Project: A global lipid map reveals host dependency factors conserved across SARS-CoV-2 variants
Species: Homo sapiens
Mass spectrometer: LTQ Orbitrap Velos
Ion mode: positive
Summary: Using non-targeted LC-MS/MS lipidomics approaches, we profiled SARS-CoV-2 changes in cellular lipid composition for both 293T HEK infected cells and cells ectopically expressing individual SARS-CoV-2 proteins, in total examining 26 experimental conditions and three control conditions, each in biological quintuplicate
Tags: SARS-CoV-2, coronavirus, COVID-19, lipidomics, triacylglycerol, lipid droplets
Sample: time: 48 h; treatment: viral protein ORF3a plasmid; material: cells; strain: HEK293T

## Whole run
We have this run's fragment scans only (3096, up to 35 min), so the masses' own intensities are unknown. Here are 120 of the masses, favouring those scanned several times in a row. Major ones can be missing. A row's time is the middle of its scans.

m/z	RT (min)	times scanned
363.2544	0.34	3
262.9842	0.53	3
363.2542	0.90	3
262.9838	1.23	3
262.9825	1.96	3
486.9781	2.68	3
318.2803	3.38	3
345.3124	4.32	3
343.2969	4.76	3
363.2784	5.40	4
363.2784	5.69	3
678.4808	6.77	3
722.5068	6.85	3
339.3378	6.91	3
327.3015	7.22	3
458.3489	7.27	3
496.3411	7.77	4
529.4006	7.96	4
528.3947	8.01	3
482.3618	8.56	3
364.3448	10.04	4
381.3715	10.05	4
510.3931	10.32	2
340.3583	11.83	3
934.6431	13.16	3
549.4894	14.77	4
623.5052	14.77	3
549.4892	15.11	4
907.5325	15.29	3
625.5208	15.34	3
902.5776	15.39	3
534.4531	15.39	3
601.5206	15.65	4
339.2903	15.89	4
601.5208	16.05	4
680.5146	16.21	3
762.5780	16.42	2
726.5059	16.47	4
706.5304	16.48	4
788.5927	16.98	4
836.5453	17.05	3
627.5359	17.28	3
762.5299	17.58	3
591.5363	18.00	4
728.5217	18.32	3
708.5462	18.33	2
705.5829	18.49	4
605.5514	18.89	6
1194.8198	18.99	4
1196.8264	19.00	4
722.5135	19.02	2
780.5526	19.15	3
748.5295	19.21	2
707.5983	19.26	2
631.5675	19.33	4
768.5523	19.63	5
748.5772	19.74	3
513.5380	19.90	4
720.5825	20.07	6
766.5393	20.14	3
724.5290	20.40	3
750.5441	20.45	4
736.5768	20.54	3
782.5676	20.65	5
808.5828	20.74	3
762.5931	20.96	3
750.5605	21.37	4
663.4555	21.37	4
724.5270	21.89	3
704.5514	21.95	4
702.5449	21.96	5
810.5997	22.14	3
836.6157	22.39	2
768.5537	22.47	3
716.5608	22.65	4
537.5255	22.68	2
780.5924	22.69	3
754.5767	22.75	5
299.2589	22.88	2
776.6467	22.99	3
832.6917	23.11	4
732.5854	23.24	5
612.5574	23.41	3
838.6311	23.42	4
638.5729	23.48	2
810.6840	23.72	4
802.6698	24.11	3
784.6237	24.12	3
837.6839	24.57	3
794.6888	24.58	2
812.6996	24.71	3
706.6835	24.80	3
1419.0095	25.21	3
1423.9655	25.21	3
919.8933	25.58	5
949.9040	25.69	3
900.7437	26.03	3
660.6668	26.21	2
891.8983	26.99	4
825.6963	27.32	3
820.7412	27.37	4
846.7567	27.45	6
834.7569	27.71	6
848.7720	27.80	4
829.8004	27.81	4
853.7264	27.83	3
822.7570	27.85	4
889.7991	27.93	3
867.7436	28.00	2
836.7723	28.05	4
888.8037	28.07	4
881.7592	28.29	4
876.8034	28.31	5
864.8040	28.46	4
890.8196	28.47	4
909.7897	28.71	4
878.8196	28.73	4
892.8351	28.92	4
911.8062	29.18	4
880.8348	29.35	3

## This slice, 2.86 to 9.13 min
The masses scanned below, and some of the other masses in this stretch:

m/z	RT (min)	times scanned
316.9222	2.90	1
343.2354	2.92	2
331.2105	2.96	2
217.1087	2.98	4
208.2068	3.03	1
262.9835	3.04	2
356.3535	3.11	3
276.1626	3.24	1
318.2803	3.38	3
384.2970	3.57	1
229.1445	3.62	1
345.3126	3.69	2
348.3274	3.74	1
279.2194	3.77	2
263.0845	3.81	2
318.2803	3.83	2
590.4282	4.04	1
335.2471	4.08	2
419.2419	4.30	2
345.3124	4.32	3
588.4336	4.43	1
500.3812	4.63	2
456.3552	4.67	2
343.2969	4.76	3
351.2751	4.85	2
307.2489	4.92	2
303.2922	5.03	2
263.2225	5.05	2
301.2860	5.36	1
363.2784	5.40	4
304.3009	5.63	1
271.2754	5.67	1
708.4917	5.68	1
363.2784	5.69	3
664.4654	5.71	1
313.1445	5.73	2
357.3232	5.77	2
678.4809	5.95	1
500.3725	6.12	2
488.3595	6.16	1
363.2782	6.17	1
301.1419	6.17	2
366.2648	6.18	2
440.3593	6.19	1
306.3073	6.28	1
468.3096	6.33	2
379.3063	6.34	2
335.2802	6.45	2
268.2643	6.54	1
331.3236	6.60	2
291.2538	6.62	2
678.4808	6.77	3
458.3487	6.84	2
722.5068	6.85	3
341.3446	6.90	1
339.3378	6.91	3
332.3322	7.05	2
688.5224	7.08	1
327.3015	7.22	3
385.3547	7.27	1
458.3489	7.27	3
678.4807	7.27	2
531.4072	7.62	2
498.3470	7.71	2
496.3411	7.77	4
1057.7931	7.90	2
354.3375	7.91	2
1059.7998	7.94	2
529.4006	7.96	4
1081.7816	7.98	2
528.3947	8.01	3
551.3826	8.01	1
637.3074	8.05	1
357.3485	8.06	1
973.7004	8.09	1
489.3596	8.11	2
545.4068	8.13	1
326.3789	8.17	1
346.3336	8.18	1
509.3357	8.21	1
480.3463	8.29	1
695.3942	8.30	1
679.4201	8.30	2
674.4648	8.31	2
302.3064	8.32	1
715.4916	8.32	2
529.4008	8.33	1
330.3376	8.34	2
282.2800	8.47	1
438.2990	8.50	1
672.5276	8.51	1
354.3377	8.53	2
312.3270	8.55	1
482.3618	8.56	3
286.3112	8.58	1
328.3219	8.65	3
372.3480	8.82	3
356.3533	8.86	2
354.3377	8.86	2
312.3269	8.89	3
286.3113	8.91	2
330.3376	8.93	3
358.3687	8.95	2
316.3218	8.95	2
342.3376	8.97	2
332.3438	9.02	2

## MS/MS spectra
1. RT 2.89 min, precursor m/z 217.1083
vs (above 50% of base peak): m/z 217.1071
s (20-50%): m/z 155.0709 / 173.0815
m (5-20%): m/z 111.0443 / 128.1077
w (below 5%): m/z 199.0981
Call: Best ion formula, uncertain: C10H17O5+. A better scan would help confirm this. Confidence 0.58.
Fragment ions:
  111.0443: C6H7O2+
  155.0709: C8H11O3+ loss of C2H6O2
  173.0815: C8H13O4+ loss of C2H4O
  217.1071: precursor
Candidates, with the chance of each:
  Lactone G (AA-DEG), O=C1CCCCC(=O)OCCOCCO1 as [M+H]+: 36%
  bis(2-hydroxyethyl) hexanedioate, O=C(CCCCC(=O)OCCO)OCCO as [M+H-H2O]+: 4%
  6-[2-(2-hydroxyethoxy)ethoxy]-6-oxohexanoic acid, O=C(O)CCCCC(=O)OCCOCCO as [M+H-H2O]+: 3%
  none of these: 57%

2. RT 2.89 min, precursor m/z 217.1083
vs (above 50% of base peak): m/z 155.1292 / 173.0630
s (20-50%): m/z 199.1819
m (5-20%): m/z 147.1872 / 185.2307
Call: Best ion formula, uncertain: C10H17O5+. A better scan would help confirm this. Much of the strong signal is not assigned to this ion.

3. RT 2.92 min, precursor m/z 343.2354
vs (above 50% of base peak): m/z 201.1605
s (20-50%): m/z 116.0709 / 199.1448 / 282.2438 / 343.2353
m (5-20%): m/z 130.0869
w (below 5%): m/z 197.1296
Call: By mass alone: 130.0869 C6H12NO2+, 116.0709 C5H10NO2+.

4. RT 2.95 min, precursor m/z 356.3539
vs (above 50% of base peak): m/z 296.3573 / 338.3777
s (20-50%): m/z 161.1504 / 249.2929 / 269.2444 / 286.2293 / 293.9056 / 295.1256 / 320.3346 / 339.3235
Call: Best ion formula, uncertain: C22H46NO2+. A better scan would help confirm this. Much of the strong signal is not assigned to this ion.

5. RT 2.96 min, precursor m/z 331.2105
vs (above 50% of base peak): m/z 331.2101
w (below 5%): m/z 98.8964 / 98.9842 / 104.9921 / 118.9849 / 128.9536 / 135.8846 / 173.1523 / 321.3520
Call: Best ion formula, uncertain: C15H32NaO6+. Another ion of the same compound would help confirm this.

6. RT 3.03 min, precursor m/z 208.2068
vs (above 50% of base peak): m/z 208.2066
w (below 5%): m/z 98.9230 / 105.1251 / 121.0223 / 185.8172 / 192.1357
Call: Best ion formula, uncertain: C14H26N+. A better scan would help confirm this.

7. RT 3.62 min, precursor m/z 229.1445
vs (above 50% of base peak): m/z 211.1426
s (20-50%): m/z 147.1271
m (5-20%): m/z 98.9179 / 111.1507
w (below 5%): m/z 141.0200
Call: Best ion formula, uncertain: C12H21O4+. A better scan would help confirm this. Much of the strong signal is not assigned to this ion.

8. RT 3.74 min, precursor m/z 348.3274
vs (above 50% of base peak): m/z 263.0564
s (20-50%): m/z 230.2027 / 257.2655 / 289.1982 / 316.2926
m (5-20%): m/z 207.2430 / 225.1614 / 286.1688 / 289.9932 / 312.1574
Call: Composition C23H42NO+; not identified further. A better scan would help confirm this. Much of the strong signal is not assigned to this ion.

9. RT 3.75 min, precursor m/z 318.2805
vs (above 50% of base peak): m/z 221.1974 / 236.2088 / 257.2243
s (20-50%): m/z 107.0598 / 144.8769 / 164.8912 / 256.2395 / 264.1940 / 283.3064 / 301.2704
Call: Best ion formula, uncertain: C21H36NO+. A better scan would help confirm this. Much of the strong signal is not assigned to this ion.

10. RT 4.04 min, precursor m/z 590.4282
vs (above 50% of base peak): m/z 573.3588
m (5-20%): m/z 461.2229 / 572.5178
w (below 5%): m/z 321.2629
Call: Composition C31H60NO9+; not identified further. A better scan would help confirm this. Much of the strong signal is not assigned to this ion.

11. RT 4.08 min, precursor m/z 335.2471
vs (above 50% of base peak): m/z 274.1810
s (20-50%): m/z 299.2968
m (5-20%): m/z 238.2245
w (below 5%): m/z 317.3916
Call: Formula candidates: C16H36N2O3P+ 0.12.

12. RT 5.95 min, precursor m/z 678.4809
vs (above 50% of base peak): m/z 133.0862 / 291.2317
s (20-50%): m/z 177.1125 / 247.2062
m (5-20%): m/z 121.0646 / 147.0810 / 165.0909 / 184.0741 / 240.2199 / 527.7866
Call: Tentatively CCCCCCCCCc1ccc(OCCOCCOCCOCCOCCOCCOCCOCCOCCOCCO)cc1 or a related isomer (C35H64O11, [M+NH4]+). Confidence 0.52. Likely class: Phenol ethers.
Fragment ions:
  121.0646: C8H9O+
  133.0862: C6H13O3+
  147.0810: C10H11O+
  165.0909: C10H13O2+
  177.1125: C8H17O4+
  247.2062: C17H27O+
  291.2317: C19H31O2+
Candidates for C35H64O11 [M+NH4]+, with the chance of each:
  CCCCCCCCCc1ccc(OCCOCCOCCOCCOCCOCCOCCOCCOCCOCCO)cc1: 26%
  CCCCCCCCCc1ccccc1OCCOCCOCCOCCOCCOCCOCCOCCOCCOCCO: 9%
  CCCCCCC(C)(C)c1ccc(OCCOCCOCCOCCOCCOCCOCCOCCOCCOCCO)cc1: 3%
  none of these: 62%

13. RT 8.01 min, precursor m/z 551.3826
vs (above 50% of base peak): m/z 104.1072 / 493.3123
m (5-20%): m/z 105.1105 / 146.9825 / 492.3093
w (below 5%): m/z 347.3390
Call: Mass differences fit C3H9N to 492.3093. By mass alone: 104.1072 C5H14NO+. Commonly read as 104.1072 (choline), though other structures fit.

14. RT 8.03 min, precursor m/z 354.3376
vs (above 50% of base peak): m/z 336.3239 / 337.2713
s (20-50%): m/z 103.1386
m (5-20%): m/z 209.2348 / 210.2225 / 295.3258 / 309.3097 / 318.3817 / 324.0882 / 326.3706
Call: Best ion formula, uncertain: C22H44NO2+. Much of the strong signal is not assigned to this ion.

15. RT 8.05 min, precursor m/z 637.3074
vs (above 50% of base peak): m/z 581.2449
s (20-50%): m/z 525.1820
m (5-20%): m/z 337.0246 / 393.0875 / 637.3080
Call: Mass differences fit C4H8 to 581.2449. Formula candidates: C28H46N4NaO11+ 0.31.

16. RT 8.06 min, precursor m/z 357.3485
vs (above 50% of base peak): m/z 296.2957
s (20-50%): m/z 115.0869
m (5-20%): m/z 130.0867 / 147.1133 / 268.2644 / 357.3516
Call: C21H45N2O2+; most likely C21H44N2O2 as [M+H]+. No structure assigned. Confidence 0.85.
Fragment ions:
  115.0869: C5H11N2O+
  130.0867: C6H12NO2+
  147.1133: C6H15N2O2+
  268.2644: C17H34NO+ loss of C4H11NO
  296.2957: C19H38NO+ loss of C2H7NO
  357.3516: precursor
Candidates for C21H44N2O2 [M+H]+, with the chance of each:
  3-(hexadecanoylamino)-N,N-dimethylpropan-1-amine oxide, CCCCCCCCCCCCCCCC(=O)NCCC[N+](C)(C)[O-]: 15%
  N-[3-(2-hydroxyethylamino)propyl]hexadecanamide, CCCCCCCCCCCCCCCC(=O)NCCCNCCO: 7%
  none of these: 78%

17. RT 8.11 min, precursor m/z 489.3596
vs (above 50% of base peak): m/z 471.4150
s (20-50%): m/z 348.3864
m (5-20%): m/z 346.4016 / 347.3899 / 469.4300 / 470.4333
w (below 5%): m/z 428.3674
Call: Composition C30H49O5+; not identified further. A better scan would help confirm this. Much of the strong signal is not assigned to this ion.

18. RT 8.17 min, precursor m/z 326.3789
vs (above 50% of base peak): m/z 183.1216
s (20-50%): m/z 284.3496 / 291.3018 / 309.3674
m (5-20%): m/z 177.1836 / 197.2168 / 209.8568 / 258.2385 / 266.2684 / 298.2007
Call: Best ion formula, uncertain: C22H48N+. Much of the strong signal is not assigned to this ion.

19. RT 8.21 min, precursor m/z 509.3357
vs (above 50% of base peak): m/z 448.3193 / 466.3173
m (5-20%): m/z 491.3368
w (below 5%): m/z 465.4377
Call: Formula candidates: C24H50N2O7P+ 0.41.

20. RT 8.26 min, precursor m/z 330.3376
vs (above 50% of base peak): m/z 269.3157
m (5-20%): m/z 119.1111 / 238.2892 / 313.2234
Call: Best ion formula, uncertain: C20H44NO2+. Much of the strong signal is not assigned to this ion.

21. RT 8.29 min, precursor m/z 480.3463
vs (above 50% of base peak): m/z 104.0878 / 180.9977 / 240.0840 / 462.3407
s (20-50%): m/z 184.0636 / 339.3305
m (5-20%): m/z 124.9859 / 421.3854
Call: Composition C24H51NO6P+; not identified further. A better scan would help confirm this. Much of the strong signal is not assigned to this ion.

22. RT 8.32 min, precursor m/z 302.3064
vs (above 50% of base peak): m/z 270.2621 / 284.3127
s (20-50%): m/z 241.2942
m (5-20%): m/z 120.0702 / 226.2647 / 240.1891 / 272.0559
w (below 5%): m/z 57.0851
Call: Best ion formula, uncertain: C18H40NO2+. Much of the strong signal is not assigned to this ion.

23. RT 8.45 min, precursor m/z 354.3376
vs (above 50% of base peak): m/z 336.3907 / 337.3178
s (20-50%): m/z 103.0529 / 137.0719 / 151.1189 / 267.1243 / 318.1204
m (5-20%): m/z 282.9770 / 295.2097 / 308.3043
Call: Best ion formula, uncertain: C22H44NO2+. Much of the strong signal is not assigned to this ion.

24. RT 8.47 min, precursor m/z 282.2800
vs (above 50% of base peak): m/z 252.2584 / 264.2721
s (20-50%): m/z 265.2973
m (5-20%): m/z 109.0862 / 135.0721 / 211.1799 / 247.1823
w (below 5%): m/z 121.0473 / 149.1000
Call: Composition C18H36NO+; not identified further. Much of the strong signal is not assigned to this ion.

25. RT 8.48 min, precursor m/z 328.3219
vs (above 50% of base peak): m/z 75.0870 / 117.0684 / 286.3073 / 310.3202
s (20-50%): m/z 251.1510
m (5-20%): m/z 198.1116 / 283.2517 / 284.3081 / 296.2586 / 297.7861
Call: Best ion formula, uncertain: C20H42NO2+. Much of the strong signal is not assigned to this ion.

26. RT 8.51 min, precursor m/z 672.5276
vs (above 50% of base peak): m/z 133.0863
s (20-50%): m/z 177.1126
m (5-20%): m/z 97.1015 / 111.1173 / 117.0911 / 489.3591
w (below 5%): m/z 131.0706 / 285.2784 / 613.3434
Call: Tentatively CCCCCCCCCCCCCCOCCOCCOCCOCCOCCOCCOCCOCCOCCOCCO or a related isomer (C34H70O11, [M+NH4]+). Confidence 0.52. Likely class: Organooxygen compounds.
Fragment ions:
  97.1015: C7H13+
  111.1173: C8H15+
  117.0911: C6H13O2+
  131.0706: C6H11O3+
  133.0863: C6H13O3+
  177.1126: C8H17O4+
Candidates for C34H70O11 [M+NH4]+, with the chance of each:
  CCCCCCCCCCCCCCOCCOCCOCCOCCOCCOCCOCCOCCOCCOCCO: 48%
  none of these: 52%

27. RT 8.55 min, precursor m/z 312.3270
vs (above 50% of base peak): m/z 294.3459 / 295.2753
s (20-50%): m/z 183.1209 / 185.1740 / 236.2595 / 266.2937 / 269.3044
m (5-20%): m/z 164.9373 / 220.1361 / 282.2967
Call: Composition C20H42NO+; not identified further. A better scan would help confirm this. Much of the strong signal is not assigned to this ion.

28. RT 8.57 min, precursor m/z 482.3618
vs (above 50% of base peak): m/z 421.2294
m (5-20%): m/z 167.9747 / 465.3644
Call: Composition C24H53NO6P+; not identified further. A better scan would help confirm this. Much of the strong signal is not assigned to this ion.

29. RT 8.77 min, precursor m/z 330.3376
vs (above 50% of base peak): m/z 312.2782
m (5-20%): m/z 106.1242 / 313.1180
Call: Best ion formula, uncertain: C20H44NO2+. Much of the strong signal is not assigned to this ion.

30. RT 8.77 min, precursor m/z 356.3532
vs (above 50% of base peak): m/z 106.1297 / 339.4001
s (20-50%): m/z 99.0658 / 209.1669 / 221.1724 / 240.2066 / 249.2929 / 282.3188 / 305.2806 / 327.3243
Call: Best ion formula, uncertain: C22H46NO2+.

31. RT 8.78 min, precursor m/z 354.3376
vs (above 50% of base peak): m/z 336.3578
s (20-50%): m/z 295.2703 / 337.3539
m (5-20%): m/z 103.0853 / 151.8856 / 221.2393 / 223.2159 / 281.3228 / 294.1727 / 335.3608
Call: Best ion formula, uncertain: C22H44NO2+. Much of the strong signal is not assigned to this ion.

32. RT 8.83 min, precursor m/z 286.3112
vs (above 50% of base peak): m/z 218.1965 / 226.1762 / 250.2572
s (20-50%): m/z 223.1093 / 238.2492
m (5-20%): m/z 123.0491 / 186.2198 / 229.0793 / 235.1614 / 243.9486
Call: Best ion formula, uncertain: C18H40NO+. A better scan would help confirm this. Much of the strong signal is not assigned to this ion.

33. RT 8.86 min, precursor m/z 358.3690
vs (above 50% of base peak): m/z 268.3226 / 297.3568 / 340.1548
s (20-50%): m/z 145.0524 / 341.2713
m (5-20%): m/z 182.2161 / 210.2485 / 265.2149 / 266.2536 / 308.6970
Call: Best ion formula, uncertain: C22H48NO2+. Much of the strong signal is not assigned to this ion.

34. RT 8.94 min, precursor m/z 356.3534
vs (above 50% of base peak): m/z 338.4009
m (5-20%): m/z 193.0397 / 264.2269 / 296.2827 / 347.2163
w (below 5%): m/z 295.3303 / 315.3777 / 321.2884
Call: Best ion formula, uncertain: C22H46NO2+. Much of the strong signal is not assigned to this ion.

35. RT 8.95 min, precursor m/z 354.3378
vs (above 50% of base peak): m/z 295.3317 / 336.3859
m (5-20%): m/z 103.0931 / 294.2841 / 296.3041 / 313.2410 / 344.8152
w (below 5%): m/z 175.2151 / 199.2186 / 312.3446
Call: Composition C22H44NO2+; not identified further. A better scan would help confirm this. Much of the strong signal is not assigned to this ion.

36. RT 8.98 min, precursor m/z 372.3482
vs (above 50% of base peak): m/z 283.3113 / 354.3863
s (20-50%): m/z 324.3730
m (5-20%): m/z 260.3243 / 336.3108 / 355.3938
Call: Best ion formula, uncertain: C22H46NO3+. A better scan would help confirm this. Much of the strong signal is not assigned to this ion.

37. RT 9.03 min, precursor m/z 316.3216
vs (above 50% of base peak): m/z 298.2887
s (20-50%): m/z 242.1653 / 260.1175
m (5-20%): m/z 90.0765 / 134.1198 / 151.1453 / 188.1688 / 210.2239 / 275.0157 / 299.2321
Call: Composition C19H42NO2+; not identified further. Much of the strong signal is not assigned to this ion.

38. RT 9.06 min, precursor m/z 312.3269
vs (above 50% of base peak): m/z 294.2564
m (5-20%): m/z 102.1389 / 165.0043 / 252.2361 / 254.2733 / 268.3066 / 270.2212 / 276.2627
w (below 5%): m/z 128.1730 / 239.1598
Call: Best ion formula, uncertain: C20H42NO+. Another ion of the same compound would help confirm this. Much of the strong signal is not assigned to this ion.

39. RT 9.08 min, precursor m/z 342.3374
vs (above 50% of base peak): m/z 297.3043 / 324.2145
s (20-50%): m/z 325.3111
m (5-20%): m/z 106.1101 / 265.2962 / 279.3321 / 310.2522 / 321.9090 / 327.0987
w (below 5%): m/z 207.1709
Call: Best ion formula, uncertain: C21H44NO2+. Much of the strong signal is not assigned to this ion.

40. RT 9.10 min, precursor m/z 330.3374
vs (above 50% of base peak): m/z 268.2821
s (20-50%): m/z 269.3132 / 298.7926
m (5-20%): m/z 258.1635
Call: Best ion formula, uncertain: C20H44NO2+. Much of the strong signal is not assigned to this ion.

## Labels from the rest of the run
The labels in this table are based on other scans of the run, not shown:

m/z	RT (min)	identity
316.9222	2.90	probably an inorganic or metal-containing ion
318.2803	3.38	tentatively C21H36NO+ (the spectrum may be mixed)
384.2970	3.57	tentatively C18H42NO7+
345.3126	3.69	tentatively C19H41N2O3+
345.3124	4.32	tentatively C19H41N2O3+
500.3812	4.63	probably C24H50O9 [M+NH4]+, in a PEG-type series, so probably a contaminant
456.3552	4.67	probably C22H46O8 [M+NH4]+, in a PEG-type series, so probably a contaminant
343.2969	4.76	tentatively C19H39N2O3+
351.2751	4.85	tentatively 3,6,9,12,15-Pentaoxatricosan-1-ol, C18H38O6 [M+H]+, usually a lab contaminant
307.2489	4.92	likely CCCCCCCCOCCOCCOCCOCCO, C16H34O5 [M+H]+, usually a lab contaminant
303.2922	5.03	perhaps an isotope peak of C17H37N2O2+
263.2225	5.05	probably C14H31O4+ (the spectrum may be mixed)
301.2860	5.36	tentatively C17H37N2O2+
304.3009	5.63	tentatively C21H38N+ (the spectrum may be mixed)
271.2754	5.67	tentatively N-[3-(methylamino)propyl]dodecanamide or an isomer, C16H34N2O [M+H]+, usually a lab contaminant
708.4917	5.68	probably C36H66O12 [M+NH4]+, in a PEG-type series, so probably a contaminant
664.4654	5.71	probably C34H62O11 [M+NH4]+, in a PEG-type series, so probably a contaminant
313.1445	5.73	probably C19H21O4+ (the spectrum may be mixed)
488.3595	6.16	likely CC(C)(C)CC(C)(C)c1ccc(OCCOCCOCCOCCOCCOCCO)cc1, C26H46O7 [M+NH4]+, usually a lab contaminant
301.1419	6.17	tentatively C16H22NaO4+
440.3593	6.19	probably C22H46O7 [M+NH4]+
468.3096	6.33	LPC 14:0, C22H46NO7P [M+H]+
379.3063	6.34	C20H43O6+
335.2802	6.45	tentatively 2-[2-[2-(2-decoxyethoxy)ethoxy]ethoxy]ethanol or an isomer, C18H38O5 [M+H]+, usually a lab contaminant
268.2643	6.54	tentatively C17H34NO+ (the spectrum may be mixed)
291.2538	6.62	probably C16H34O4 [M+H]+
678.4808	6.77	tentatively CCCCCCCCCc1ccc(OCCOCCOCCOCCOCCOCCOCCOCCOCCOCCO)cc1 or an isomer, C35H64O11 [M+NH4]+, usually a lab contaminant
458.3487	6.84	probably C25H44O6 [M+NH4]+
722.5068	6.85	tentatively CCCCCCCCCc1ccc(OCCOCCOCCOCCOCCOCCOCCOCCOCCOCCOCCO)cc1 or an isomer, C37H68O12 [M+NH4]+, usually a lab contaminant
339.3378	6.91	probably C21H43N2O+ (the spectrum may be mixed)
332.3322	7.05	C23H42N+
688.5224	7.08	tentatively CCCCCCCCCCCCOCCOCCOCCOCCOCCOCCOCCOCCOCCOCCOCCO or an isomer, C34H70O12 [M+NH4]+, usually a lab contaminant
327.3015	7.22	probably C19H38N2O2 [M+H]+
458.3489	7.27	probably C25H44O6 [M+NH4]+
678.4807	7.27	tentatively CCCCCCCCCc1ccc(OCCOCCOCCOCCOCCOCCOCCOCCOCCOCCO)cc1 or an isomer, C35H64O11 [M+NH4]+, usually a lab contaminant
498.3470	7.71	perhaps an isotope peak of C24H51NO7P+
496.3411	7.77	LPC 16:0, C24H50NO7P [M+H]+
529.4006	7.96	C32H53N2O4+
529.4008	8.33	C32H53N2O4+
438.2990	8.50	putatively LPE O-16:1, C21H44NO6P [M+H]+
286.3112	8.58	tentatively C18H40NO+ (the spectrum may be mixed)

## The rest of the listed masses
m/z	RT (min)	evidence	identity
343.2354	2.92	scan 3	no label
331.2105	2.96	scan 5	tentatively C15H32NaO6+
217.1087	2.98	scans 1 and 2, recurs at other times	tentatively C10H17O5+ (perhaps background, or a peak's tail)
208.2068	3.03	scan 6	tentatively C14H26N+
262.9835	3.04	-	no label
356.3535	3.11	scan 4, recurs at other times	tentatively C22H46NO2+ (the spectrum may be mixed) (perhaps background, or a peak's tail)
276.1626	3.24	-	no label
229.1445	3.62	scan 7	tentatively C12H21O4+ (the spectrum may be mixed)
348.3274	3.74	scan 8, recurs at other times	probably C23H42NO+ (the spectrum may be mixed) (perhaps background, or a peak's tail)
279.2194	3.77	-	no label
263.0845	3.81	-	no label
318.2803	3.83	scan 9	tentatively C21H36NO+ (the spectrum may be mixed)
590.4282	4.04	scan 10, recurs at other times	probably C31H60NO9+ (the spectrum may be mixed) (perhaps background, or a peak's tail)
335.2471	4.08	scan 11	no label
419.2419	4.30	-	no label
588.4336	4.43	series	likely a PEG-type polymer or detergent, one of a series 44.026 Da apart in neutral mass
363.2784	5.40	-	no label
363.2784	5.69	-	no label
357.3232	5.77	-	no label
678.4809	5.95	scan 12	tentatively CCCCCCCCCc1ccc(OCCOCCOCCOCCOCCOCCOCCOCCOCCOCCO)cc1 or an isomer, C35H64O11 [M+NH4]+, usually a lab contaminant
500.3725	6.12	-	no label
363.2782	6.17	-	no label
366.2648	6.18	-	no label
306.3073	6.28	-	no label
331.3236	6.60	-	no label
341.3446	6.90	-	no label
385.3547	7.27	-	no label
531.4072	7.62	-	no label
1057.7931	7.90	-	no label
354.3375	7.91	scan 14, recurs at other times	tentatively C22H44NO2+ (the spectrum may be mixed) (perhaps background, or a peak's tail)
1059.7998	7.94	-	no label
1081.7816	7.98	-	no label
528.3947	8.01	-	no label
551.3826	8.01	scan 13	no label
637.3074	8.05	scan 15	no label
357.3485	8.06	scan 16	probably C21H44N2O2 [M+H]+
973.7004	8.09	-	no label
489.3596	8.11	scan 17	probably C30H49O5+ (the spectrum may be mixed)
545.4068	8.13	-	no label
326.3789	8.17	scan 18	tentatively C22H48N+ (the spectrum may be mixed)
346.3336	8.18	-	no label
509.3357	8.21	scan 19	no label
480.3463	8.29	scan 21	probably C24H51NO6P+ (the spectrum may be mixed)
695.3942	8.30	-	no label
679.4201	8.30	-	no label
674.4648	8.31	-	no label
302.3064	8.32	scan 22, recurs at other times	tentatively C18H40NO2+ (the spectrum may be mixed) (perhaps background, or a peak's tail)
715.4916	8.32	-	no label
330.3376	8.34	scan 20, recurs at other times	tentatively C20H44NO2+ (the spectrum may be mixed) (perhaps background, or a peak's tail)
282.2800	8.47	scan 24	probably C18H36NO+ (the spectrum may be mixed)
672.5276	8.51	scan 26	tentatively CCCCCCCCCCCCCCOCCOCCOCCOCCOCCOCCOCCOCCOCCOCCO or an isomer, C34H70O11 [M+NH4]+, usually a lab contaminant
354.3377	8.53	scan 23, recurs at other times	tentatively C22H44NO2+ (the spectrum may be mixed) (perhaps background, or a peak's tail)
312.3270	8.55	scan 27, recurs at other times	probably C20H42NO+ (the spectrum may be mixed) (perhaps background, or a peak's tail)
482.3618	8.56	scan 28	probably C24H53NO6P+ (the spectrum may be mixed)
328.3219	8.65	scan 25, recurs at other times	tentatively C20H42NO2+ (the spectrum may be mixed) (perhaps background, or a peak's tail)
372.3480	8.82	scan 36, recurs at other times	tentatively C22H46NO3+ (the spectrum may be mixed) (perhaps background, or a peak's tail)
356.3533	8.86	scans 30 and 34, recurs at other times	tentatively C22H46NO2+ (perhaps background, or a peak's tail)
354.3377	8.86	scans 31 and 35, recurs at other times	tentatively C22H44NO2+ (the spectrum may be mixed) (perhaps background, or a peak's tail)
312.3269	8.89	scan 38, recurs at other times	tentatively C20H42NO+ (the spectrum may be mixed) (perhaps background, or a peak's tail)
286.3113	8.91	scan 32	tentatively C18H40NO+ (the spectrum may be mixed)
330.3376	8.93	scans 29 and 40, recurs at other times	tentatively C20H44NO2+ (the spectrum may be mixed) (perhaps background, or a peak's tail)
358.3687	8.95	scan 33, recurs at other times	tentatively C22H48NO2+ (the spectrum may be mixed) (perhaps background, or a peak's tail)
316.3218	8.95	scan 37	probably C19H42NO2+ (the spectrum may be mixed)
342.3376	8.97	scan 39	tentatively C21H44NO2+ (the spectrum may be mixed)
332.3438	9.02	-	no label